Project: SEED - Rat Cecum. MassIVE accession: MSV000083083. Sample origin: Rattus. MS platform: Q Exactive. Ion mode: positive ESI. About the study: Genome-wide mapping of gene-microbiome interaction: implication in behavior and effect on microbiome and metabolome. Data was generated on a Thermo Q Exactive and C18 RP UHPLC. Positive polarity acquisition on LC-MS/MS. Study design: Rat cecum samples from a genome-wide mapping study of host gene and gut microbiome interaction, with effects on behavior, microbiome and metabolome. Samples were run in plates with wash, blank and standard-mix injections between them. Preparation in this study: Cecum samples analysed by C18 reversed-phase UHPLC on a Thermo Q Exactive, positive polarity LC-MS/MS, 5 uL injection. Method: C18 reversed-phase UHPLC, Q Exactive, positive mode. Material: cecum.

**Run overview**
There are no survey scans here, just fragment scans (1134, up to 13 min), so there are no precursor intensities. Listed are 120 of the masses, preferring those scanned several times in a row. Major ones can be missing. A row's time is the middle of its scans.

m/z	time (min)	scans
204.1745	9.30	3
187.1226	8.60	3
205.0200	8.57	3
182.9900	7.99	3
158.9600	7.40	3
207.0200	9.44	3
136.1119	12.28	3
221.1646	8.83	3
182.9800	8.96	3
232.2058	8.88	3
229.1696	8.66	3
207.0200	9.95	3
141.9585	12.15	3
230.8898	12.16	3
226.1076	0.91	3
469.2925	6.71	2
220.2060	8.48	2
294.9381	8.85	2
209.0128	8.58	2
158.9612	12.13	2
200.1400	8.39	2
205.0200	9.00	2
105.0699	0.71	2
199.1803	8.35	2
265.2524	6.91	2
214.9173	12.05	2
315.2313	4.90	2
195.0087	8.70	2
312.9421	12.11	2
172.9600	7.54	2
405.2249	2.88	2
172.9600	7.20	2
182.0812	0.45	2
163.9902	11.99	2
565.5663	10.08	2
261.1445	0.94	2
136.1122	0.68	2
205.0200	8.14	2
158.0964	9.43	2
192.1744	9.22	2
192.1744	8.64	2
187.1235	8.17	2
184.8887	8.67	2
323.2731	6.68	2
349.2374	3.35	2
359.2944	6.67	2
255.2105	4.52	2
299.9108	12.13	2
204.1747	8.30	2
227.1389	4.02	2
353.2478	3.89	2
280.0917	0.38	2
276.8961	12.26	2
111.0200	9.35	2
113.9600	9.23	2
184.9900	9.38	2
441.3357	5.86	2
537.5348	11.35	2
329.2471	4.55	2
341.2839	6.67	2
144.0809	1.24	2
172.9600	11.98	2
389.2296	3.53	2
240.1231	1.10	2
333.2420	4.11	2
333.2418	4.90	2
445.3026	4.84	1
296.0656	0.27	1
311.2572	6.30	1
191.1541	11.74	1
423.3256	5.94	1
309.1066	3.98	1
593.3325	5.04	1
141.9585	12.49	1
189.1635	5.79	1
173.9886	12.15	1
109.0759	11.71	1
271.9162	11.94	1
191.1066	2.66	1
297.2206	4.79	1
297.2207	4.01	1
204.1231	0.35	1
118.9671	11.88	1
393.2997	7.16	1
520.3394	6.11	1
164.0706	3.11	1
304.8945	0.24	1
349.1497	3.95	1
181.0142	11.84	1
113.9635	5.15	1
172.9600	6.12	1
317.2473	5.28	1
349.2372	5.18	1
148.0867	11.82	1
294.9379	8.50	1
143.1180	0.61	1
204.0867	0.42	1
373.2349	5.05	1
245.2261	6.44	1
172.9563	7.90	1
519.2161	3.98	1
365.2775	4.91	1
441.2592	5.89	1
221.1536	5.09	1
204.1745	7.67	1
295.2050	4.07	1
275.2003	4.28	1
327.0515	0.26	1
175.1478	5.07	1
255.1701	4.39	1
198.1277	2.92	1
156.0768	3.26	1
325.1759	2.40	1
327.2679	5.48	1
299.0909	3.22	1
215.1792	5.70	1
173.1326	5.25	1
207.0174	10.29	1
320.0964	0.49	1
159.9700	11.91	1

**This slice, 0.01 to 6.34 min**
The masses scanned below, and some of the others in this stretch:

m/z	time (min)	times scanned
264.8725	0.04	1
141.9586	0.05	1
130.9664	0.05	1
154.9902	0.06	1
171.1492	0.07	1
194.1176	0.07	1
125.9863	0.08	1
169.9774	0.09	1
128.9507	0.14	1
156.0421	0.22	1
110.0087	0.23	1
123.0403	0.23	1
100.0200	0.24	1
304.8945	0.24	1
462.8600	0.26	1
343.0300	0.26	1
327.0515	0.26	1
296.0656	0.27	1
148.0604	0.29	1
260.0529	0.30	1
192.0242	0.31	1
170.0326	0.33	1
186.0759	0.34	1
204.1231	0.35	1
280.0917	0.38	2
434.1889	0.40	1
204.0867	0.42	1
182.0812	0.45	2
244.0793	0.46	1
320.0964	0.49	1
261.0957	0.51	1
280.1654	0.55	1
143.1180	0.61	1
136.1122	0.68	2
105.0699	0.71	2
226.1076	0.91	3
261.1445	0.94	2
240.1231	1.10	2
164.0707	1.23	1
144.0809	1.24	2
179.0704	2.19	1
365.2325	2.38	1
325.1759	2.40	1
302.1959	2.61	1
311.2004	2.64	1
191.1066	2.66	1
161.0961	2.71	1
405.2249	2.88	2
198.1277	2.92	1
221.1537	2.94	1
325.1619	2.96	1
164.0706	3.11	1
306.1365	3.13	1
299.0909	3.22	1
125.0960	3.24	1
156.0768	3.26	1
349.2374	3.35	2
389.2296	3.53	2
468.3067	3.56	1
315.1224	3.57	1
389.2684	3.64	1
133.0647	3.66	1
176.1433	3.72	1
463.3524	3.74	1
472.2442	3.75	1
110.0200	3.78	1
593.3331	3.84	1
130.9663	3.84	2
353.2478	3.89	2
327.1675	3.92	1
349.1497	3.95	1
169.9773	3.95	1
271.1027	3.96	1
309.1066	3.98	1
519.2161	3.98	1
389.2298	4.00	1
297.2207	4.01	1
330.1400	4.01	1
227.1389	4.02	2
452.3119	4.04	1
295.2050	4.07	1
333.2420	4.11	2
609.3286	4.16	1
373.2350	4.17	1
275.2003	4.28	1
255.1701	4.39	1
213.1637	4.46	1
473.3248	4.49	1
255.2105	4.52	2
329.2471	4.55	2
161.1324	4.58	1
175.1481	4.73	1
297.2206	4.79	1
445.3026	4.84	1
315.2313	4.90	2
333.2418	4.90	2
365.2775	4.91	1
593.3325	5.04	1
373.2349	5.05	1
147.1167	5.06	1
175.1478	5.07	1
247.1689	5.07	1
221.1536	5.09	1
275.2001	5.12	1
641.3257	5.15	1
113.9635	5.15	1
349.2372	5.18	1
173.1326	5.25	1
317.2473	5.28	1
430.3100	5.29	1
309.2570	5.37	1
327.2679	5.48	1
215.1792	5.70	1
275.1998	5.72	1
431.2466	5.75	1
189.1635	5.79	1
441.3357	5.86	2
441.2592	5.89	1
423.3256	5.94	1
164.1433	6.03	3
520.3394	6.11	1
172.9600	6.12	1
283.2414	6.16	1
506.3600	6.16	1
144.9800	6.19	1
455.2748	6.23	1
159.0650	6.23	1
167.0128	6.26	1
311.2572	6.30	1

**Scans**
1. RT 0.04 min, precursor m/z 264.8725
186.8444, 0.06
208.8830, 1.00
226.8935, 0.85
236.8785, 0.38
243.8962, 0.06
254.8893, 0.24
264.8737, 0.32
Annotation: Likely inorganic or metal-containing ion. Estimated probability 0.80.

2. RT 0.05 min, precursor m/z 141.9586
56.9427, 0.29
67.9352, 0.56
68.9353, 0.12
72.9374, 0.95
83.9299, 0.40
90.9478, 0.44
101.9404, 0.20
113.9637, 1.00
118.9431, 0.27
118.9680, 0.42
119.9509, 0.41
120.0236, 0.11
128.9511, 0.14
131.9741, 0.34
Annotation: Likely inorganic or metal-containing ion. Estimated probability 0.80.

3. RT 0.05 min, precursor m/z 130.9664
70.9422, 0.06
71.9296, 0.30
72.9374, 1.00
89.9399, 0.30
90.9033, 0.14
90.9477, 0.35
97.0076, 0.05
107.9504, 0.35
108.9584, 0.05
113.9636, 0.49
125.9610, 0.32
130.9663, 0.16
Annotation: Likely inorganic or metal-containing ion. Estimated probability 0.80.

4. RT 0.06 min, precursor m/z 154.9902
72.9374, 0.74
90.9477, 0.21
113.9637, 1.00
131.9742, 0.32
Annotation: Likely inorganic or metal-containing ion. Estimated probability 0.80.

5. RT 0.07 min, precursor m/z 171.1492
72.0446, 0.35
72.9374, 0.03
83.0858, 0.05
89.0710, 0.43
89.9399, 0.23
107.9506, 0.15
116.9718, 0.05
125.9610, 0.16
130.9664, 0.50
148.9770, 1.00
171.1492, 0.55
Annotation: Best ion formula, uncertain: C9H19N2O+. Much of the strong signal is not assigned to this ion.

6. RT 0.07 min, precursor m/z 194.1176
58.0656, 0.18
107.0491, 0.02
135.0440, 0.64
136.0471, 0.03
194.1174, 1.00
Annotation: Tentatively (4-carboxyphenyl)methyl-trimethylazanium, C[N+](C)(C)Cc1ccc(C(=O)O)cc1 (C11H16NO2, [M]+). Estimated probability 0.58.
Chance of each structure for C11H16NO2 [M]+: 0.58 (4-carboxyphenyl)methyl-trimethylazanium, C[N+](C)(C)Cc1ccc(C(=O)O)cc1 | 0.06 (3-carboxyphenyl)methyl-trimethylazanium, C[N+](C)(C)Cc1cccc(C(=O)O)c1 | 0.36 other
Annotated peaks: 58.0656 C3H8N+ loss of C8H8O2 | 135.0440 C8H7O2+ loss of C3H9N | 194.1174 C11H16NO2+ precursor

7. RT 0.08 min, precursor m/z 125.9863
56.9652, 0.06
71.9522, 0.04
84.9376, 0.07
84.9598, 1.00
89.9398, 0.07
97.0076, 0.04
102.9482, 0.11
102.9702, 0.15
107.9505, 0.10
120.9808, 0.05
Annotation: Likely inorganic or metal-containing ion. Estimated probability 0.80.

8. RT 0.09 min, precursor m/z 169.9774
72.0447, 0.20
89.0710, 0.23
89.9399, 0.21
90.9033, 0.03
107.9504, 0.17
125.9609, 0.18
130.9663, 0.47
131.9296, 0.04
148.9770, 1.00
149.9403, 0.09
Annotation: Likely inorganic or metal-containing ion. Estimated probability 0.80.

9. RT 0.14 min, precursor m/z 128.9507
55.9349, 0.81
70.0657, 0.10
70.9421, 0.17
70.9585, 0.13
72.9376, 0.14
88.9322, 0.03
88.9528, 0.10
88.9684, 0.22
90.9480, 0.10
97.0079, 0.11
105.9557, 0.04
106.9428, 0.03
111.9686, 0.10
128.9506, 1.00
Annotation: Likely inorganic or metal-containing ion. Estimated probability 0.80.

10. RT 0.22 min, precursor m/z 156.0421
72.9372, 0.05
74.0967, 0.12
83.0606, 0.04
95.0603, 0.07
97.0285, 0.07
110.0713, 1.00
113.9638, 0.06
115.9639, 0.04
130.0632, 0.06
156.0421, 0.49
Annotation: Likely inorganic or metal-containing ion. A better scan would help confirm this. Estimated probability 0.78.

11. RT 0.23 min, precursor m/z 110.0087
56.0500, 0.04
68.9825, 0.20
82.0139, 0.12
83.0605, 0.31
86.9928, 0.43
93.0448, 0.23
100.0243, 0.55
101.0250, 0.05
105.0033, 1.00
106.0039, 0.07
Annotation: Probably not a sample metabolite as such: magnesium adduct ion, MgC3H4NO2+. Estimated probability 0.80.

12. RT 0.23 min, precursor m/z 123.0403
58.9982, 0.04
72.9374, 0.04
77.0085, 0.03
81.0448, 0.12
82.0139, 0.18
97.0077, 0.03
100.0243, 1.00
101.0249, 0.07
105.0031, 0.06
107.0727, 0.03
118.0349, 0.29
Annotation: Probably not a sample metabolite as such: magnesium adduct ion, MgC4H7N2O+. Estimated probability 0.89.

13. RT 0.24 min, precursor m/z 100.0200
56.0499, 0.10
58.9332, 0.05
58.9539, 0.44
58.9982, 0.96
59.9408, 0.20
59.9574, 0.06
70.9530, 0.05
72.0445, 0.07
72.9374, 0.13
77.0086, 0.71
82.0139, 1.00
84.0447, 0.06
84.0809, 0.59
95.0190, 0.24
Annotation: No annotation.

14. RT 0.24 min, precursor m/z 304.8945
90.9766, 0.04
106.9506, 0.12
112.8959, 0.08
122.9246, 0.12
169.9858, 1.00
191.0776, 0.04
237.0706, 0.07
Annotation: Likely inorganic or metal-containing ion. Estimated probability 0.80.

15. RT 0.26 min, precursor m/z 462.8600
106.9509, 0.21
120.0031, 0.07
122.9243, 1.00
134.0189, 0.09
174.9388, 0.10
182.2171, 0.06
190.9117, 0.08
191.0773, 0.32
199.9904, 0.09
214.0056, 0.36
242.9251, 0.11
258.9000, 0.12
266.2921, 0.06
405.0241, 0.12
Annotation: Likely inorganic or metal-containing ion. Estimated probability 0.80.

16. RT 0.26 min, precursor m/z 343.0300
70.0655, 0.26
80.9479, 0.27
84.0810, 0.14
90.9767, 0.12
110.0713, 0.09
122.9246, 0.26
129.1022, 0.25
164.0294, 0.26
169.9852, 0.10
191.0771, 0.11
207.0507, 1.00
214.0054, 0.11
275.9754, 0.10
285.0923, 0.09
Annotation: Fragments with one fitting formula: 129.1022 C6H13N2O+, 110.0713 C5H8N3+, 84.0810 C5H10N+, 70.0655 C4H8N+. Possible markers: 70.0655 (proline immonium).

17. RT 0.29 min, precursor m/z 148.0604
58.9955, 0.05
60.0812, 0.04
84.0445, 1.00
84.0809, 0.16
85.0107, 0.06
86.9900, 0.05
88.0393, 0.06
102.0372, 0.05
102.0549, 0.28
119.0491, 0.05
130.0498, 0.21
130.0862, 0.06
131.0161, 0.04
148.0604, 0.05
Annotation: [M+H]+ of C5H9NO4. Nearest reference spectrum glutamic acid, NC(CCC(=O)O)C(=O)O; the fit is partial, so an isomer is as likely. Could also be 3-hydroxypropionyl glycine (O=C(O)CNC(=O)CCO). (Organic acids and derivatives > Carboxylic acids and derivatives).
Annotated peaks: 84.0445 C4H6NO+ loss of CH2O2 + H2O | 102.0549 C4H8NO2+ loss of CH2O2 | 130.0498 C5H8NO3+ loss of H2O | 148.0604 C5H10NO4+ precursor

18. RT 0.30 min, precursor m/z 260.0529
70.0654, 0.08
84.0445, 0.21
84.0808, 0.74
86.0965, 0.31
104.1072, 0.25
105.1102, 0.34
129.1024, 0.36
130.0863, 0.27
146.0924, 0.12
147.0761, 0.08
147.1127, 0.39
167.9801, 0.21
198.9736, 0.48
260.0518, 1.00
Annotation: Best ion formula, uncertain: C11H11NNaO5+. This ion alone may not settle the call.

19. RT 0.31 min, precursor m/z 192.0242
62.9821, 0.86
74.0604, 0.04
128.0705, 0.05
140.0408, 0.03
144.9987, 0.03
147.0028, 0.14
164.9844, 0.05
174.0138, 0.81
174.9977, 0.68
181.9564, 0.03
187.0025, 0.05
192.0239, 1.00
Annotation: Comes out with scan 17, and together they fit one molecule, C5H9NO4, as [M+H]+ there and [M+2Na-H]+ here. Without that clue: Neutral losses: NH3 to 174.9977, H2O to 174.0138, CH3NO to 147.0028, C5H7NO3 to 62.9821.

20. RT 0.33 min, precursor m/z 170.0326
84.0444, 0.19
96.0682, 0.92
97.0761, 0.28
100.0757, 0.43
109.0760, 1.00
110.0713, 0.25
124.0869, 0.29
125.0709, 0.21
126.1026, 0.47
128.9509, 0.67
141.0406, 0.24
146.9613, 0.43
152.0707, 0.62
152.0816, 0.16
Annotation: Likely inorganic or metal-containing ion. A better scan would help confirm this. Estimated probability 0.78.

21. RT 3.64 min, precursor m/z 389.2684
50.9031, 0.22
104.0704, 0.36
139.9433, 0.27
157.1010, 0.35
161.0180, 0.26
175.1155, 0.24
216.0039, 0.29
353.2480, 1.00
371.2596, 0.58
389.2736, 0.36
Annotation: The ion is C24H37O4+. Estimated probability 0.95. Class: Steroids and steroid derivatives.
Chance of each structure: 0.09 CC12CCC(O)CC1CCC1C2CCC2(C)C(C3=COC(=O)CC3)CCC12O as [M+H]+ | 0.05 3beta,7alpha,12alpha-Trihydroxychol-5-en-24-oic Acid, CC(CCC(=O)O)C1CCC2C3C(O)C=C4CC(O)CCC4(C)C3CC(O)C12C as [M+H-H2O]+ | 0.04 3-alpha-7-beta-12-keto, CC(CCC(=O)O)C1CCC2C3C(O)CC4CC(O)CCC4(C)C3CC(=O)C12C as [M+H-H2O]+ | 0.03 CC12CCC3C(CCC4(C)C(C5=CC(=O)OC5)CCC34O)C1(C)CCC(O)C2 as [M+H]+ | 0.79 other
Annotated peaks: 157.1010 C12H13+ | 353.2480 C24H33O2+ loss of 2 H2O | 371.2596 C24H35O3+ loss of H2O

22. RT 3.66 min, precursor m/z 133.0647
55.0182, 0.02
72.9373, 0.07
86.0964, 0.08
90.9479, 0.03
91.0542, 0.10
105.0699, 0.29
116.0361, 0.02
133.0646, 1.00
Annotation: Neutral losses: CO to 105.0699, C2H2O to 91.0542. Fragments with one fitting formula: 105.0699 C8H9+, 91.0542 C7H7+, 86.0964 C5H12N+, 55.0182 C3H3O+. Possible markers: 91.0542 (benzyl or tropylium), 86.0964 (leucine or isoleucine immonium).

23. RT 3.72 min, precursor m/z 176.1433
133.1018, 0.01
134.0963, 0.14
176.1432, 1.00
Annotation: The ion is C12H18N+. A better scan would help confirm this. Estimated probability 0.97.
Annotated peaks: 133.1018 C10H13+ loss of C2H5N | 134.0963 C9H12N+ loss of C3H6 | 176.1432 C12H18N+ precursor

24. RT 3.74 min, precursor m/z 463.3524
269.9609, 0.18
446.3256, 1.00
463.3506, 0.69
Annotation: The ion is C27H47N2O4+. A better scan would help confirm this. Estimated probability 0.95.
Annotated peaks: 446.3256 C27H44NO4+ loss of NH3 | 463.3506 C27H47N2O4+ precursor

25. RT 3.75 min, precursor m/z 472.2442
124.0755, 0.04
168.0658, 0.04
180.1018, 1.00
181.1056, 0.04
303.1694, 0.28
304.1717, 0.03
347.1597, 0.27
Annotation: Tentative formulas, best first: C25H34N3O6+, score 0.41.

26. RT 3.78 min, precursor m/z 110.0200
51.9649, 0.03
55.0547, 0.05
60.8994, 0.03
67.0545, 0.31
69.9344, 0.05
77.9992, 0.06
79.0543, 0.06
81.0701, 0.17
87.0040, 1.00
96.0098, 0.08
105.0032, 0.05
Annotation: Likely inorganic or metal-containing ion. A better scan would help confirm this. Estimated probability 0.90.

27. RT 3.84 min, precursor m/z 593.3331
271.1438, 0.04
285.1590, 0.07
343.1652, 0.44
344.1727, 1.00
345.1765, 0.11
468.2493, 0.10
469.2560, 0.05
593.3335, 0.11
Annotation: Likely formula C33H44N4O6 ([M+H]+, ion C33H45N4O6+). Estimated probability 0.74. Class: Tetrapyrroles and derivatives.
Chance of each structure for C33H44N4O6 [M+H]+: 0.16 CCC1=C(C)C(Cc2[nH]c(C=C3N=C(CC4NC(=O)C(C)C4CC)C(C)=C3CCC(=O)O)c(CCC(=O)O)c2C)NC1=O (in silico) | 0.84 other
Annotated peaks: 285.1590 C17H21N2O2+ | 343.1652 C19H23N2O4+ | 344.1727 C19H24N2O4+• | 468.2493 C26H34N3O5+ loss of C7H11NO | 593.3335 C33H45N4O6+ precursor

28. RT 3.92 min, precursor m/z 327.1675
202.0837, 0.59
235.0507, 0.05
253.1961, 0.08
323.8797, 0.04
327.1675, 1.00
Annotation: Best ion formula, uncertain: C17H24N2NaO3+. Estimated probability 0.68.
Annotated peaks: 202.0837 C10H13NNaO2+ loss of C7H11NO | 327.1675 C17H24N2NaO3+ precursor

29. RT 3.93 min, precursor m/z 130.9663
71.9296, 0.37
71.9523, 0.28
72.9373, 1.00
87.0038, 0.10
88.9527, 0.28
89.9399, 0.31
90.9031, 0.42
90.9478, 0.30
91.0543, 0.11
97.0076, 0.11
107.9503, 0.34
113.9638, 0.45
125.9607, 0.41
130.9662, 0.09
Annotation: Likely inorganic or metal-containing ion. Estimated probability 0.80.

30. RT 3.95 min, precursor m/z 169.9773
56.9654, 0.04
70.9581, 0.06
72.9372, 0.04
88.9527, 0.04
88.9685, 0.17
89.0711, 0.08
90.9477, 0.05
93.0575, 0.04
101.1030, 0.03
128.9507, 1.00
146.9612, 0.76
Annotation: Likely inorganic or metal-containing ion. Estimated probability 0.80.

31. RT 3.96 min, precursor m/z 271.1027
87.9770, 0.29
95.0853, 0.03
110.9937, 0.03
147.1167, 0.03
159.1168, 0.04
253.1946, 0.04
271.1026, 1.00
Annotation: Unknown.

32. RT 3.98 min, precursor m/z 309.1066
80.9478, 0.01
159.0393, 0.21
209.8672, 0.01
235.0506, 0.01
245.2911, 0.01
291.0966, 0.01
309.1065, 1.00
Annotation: Tentative formulas, best first: C14H17N2O6+, score 0.36.

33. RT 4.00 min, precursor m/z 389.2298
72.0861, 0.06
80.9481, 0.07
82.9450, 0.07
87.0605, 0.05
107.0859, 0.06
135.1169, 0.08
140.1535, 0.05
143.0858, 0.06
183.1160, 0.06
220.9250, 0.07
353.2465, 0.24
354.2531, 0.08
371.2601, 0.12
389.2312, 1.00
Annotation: Best ion formula, uncertain: C21H34NaO5+. A better scan would help confirm this.

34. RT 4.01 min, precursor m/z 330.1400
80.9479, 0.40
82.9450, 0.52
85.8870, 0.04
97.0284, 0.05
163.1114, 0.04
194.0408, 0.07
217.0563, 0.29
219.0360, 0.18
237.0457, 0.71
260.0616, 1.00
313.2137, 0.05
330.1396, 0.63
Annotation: The ion is C12H20N5O6+. This ion alone may not settle the call.

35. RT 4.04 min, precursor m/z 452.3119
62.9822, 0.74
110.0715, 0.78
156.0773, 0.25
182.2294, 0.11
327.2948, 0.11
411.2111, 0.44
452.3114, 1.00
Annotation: Best ion formula, uncertain: C24H42N3O5+.

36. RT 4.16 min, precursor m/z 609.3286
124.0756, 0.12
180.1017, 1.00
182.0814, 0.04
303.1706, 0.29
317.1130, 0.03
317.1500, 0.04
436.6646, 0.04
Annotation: Likely formula C33H44N4O7 ([M+H]+, ion C33H45N4O7+). Estimated probability 0.85. Class: Tetrapyrroles and derivatives.
Annotated peaks: 124.0756 C7H10NO+ | 180.1017 C10H14NO2+ | 303.1706 C17H23N2O3+

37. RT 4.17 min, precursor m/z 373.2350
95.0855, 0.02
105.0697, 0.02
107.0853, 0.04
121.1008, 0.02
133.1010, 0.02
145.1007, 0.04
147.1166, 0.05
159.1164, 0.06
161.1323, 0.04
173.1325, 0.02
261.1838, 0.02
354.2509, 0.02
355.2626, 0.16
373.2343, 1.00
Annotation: Best ion formula, uncertain: C21H34NaO4+. Estimated probability 0.50.
Chance of each structure for C21H34O4 [M+Na]+: 0.38 Tetrahydrocorticosterone, CC12CC(O)C3C(CCC4CC(O)CCC43C)C1CCC2C(=O)CO | 0.62 other
Annotated peaks: 95.0855 C7H11+ | 105.0697 C8H9+ | 107.0853 C8H11+ | 121.1008 C9H13+ | 133.1010 C10H13+ | 145.1007 C11H13+ | 147.1166 C11H15+ | 159.1164 C12H15+ | 161.1323 C12H17+ | 173.1325 C13H17+ | 261.1838 C17H25O2+ loss of C4H9NaO2 | 373.2343 C21H34NaO4+ precursor

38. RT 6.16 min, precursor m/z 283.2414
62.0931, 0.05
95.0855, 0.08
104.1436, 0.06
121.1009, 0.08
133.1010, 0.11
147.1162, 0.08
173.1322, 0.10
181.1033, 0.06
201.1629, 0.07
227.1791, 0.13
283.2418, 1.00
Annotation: Best ion formula, uncertain: C21H31+. Estimated probability 0.69.
Chance of each structure: 0.24 C=CC1CCC2C3C(O)CC4CC(O)CCC4(C)C3CCC12C as [M+H-2H2O]+ | 0.08 C=C1C=C2C=CC3C(CCC4(C)C(C)CCC34)C2(C)CC1 as [M+H]+ | 0.05 C=CC1CCC2C3CCC4CC(O)CCC4(C)C3CC(O)C12C as [M+H-2H2O]+ | 0.03 Allylestrenol, C=CCC1(O)CCC2C3CCC4=CCCCC4C3CCC21C as [M+H-H2O]+ | 0.60 other
Annotated peaks: 95.0855 C7H11+ loss of C14H20 | 121.1009 C9H13+ loss of C12H18 | 133.1010 C10H13+ loss of C11H18 | 147.1162 C11H15+ loss of C10H16 | 173.1322 C13H17+ loss of C8H14 | 201.1629 C15H21+ loss of C6H10 | 227.1791 C17H23+ loss of C4H8 | 283.2418 C21H31+ precursor

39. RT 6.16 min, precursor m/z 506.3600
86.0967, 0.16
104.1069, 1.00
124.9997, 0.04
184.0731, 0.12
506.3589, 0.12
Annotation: Likely the lipid LPC O-18:2 (C26H52NO6P, [M+H]+). Estimated probability 0.78.
Annotated peaks: 86.0967 C5H12N+ | 104.1069 C5H14NO+ | 184.0731 C5H15NO4P+ | 506.3589 C26H53NO6P+ precursor

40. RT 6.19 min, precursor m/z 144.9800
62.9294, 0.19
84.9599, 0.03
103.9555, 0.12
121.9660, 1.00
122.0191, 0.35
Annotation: Likely inorganic or metal-containing ion. Estimated probability 0.80.

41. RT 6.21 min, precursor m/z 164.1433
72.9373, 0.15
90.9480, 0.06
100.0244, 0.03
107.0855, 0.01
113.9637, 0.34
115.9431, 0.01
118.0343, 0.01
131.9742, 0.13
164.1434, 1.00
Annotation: Likely inorganic or metal-containing ion. Estimated probability 0.80.

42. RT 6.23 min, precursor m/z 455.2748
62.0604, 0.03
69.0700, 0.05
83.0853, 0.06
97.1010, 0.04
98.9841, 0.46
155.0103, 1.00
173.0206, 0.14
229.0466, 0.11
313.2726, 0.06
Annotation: A weak lead: LPG O-15:1, C21H43O8P, [M+H]+. Estimated probability 0.50.
Annotated peaks: 69.0700 C5H9+ | 83.0853 C6H11+ | 97.1010 C7H13+ | 98.9841 H4O4P+ | 155.0103 C3H8O5P+ | 173.0206 C3H10O6P+ | 229.0466 C6H14O7P+ | 313.2726 C19H37O3+ loss of C2H7O5P

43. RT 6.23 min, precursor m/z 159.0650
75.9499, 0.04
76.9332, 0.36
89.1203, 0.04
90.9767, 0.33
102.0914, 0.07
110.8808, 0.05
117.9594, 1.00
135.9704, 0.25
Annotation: Likely inorganic or metal-containing ion. Estimated probability 0.80.

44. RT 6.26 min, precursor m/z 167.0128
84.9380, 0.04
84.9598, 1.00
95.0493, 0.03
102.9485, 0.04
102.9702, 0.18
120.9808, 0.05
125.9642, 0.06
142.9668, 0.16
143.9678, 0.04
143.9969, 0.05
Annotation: Likely inorganic or metal-containing ion. Estimated probability 0.80.

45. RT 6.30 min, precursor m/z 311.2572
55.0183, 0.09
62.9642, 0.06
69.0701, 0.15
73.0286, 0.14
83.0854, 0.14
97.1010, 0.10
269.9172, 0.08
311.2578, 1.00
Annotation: A weak lead: MG 16:1, C19H36O4, [M+H-H2O]+. A better scan would help confirm this. Estimated probability 0.50.
Annotated peaks: 55.0183 C3H3O+ | 69.0701 C5H9+ | 73.0286 C3H5O2+ | 83.0854 C6H11+ | 97.1010 C7H13+ | 311.2578 C19H35O3+ precursor

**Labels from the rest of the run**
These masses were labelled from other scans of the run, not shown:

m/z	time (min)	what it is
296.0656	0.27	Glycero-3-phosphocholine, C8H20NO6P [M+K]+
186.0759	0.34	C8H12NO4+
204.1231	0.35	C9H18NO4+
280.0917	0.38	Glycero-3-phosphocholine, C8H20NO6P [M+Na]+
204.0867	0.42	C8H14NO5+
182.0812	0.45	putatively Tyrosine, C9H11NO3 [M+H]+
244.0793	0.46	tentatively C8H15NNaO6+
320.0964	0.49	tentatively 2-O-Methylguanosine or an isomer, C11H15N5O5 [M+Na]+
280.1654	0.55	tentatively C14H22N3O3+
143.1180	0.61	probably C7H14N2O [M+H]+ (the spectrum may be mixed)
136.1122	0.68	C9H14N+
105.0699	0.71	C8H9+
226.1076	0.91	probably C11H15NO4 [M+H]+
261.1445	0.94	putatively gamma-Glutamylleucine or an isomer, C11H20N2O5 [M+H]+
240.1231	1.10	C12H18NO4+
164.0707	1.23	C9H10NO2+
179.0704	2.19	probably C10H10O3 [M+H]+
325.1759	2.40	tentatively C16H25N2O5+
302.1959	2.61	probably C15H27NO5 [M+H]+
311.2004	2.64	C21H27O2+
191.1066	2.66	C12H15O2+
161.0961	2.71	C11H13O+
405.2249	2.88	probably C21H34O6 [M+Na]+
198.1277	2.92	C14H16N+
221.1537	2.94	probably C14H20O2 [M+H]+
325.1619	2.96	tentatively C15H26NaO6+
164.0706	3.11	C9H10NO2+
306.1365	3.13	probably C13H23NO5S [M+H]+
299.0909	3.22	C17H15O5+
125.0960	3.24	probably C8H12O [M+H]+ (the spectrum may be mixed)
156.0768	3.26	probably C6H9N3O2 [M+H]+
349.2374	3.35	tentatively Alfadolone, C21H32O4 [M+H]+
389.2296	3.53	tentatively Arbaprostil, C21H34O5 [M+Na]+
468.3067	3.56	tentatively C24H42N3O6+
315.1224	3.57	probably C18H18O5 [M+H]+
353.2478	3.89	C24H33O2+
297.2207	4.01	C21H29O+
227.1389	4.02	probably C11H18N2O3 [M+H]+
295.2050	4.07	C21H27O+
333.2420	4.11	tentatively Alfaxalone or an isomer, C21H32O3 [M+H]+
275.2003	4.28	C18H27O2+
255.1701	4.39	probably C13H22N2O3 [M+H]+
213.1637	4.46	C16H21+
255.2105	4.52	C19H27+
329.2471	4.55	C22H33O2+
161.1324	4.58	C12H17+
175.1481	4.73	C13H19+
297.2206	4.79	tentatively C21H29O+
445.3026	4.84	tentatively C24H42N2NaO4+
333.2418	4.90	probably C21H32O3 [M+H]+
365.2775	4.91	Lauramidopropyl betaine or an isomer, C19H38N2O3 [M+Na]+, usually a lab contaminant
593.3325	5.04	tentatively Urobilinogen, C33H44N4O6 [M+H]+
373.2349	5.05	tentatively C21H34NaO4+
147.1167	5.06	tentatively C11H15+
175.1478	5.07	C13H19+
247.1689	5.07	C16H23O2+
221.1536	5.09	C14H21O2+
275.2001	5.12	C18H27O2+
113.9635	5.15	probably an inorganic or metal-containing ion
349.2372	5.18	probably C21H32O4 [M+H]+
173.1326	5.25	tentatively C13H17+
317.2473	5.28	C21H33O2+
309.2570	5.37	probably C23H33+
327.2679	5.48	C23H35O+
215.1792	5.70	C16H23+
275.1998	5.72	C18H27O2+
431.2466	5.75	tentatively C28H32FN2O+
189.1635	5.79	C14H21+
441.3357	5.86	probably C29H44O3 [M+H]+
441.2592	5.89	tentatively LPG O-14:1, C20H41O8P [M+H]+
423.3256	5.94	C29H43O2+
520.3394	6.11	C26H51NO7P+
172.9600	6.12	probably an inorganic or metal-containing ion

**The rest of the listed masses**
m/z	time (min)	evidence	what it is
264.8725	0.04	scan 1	probably an inorganic or metal-containing ion
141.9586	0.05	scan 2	probably an inorganic or metal-containing ion
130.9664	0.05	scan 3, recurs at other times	probably an inorganic or metal-containing ion (perhaps background, or a peak's tail)
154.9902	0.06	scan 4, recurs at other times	probably an inorganic or metal-containing ion (perhaps background, or a peak's tail)
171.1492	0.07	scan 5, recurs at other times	tentatively C9H19N2O+ (the spectrum may be mixed) (perhaps background, or a peak's tail)
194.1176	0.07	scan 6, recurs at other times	tentatively (4-carboxyphenyl)methyl-trimethylazanium, C11H16NO2 [M]+, usually a lab contaminant (perhaps background, or a peak's tail)
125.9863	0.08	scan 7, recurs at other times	probably an inorganic or metal-containing ion (perhaps background, or a peak's tail)
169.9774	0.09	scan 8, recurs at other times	probably an inorganic or metal-containing ion (perhaps background, or a peak's tail)
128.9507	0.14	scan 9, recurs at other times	probably an inorganic or metal-containing ion (perhaps background, or a peak's tail)
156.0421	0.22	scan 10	probably an inorganic or metal-containing ion
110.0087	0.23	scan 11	probably a magnesium adduct ion
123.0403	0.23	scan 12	probably a magnesium adduct ion
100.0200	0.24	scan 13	unknown
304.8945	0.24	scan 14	probably an inorganic or metal-containing ion
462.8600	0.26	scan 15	probably an inorganic or metal-containing ion
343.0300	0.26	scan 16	unknown
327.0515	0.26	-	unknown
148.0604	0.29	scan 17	tentatively glutamic acid or an isomer, C5H9NO4 [M+H]+
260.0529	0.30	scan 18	tentatively C11H11NNaO5+
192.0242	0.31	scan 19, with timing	probably [M+2Na-H]+ of the molecule that gives 148.0604 (tentatively glutamic acid or an isomer)
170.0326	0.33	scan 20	probably an inorganic or metal-containing ion
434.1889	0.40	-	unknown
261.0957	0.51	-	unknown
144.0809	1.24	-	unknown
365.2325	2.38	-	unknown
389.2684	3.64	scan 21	C24H37O4+
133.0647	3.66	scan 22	unknown
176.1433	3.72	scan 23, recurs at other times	probably C12H18N+ (perhaps background, or a peak's tail)
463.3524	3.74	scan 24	probably C27H47N2O4+
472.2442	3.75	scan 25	unknown
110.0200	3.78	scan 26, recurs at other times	probably an inorganic or metal-containing ion (perhaps background, or a peak's tail)
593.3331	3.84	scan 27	probably C33H44N4O6 [M+H]+
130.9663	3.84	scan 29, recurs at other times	probably an inorganic or metal-containing ion (perhaps background, or a peak's tail)
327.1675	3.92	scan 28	tentatively C17H24N2NaO3+
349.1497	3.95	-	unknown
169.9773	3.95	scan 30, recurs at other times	probably an inorganic or metal-containing ion (perhaps background, or a peak's tail)
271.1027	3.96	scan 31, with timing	probably [M+2Na-H]+ of the molecule that gives 227.1389 (C11H18N2O3)
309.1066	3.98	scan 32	unknown
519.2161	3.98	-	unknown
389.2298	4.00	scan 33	tentatively C21H34NaO5+
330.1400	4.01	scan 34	probably C12H20N5O6+
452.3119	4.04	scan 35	tentatively C24H42N3O5+
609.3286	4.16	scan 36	probably C33H44N4O7 [M+H]+
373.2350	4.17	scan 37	tentatively C21H34NaO4+
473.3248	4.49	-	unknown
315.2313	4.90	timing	probably [M+H-H2O]+ of the molecule that gives 333.2418 (C21H32O3)
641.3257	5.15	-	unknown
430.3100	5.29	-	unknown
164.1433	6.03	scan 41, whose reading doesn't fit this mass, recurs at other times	unknown (perhaps background, or a peak's tail)
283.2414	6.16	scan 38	tentatively C21H31+
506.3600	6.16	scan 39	likely LPC O-18:2, C26H52NO6P [M+H]+
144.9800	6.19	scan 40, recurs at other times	probably an inorganic or metal-containing ion (perhaps background, or a peak's tail)
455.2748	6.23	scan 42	tentatively LPG O-15:1, C21H43O8P [M+H]+
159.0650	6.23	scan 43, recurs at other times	probably an inorganic or metal-containing ion (perhaps background, or a peak's tail)
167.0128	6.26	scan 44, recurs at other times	probably an inorganic or metal-containing ion (perhaps background, or a peak's tail)
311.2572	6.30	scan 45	tentatively MG 16:1, C19H36O4 [M+H-H2O]+

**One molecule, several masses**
- At 0.29 min, 2 masses probably come from one molecule, tentatively glutamic acid or an isomer (C5H9NO4): 148.0604 [M+H]+ and 192.0242 [M+2Na-H]+.
- At 4.02 min, 2 masses probably come from one molecule, C11H18N2O3: 227.1389 [M+H]+ and 271.1027 [M+2Na-H]+.
- At 4.90 min, 2 masses probably come from one molecule, C21H32O3: 333.2418 [M+H]+ and 315.2313 [M+H-H2O]+.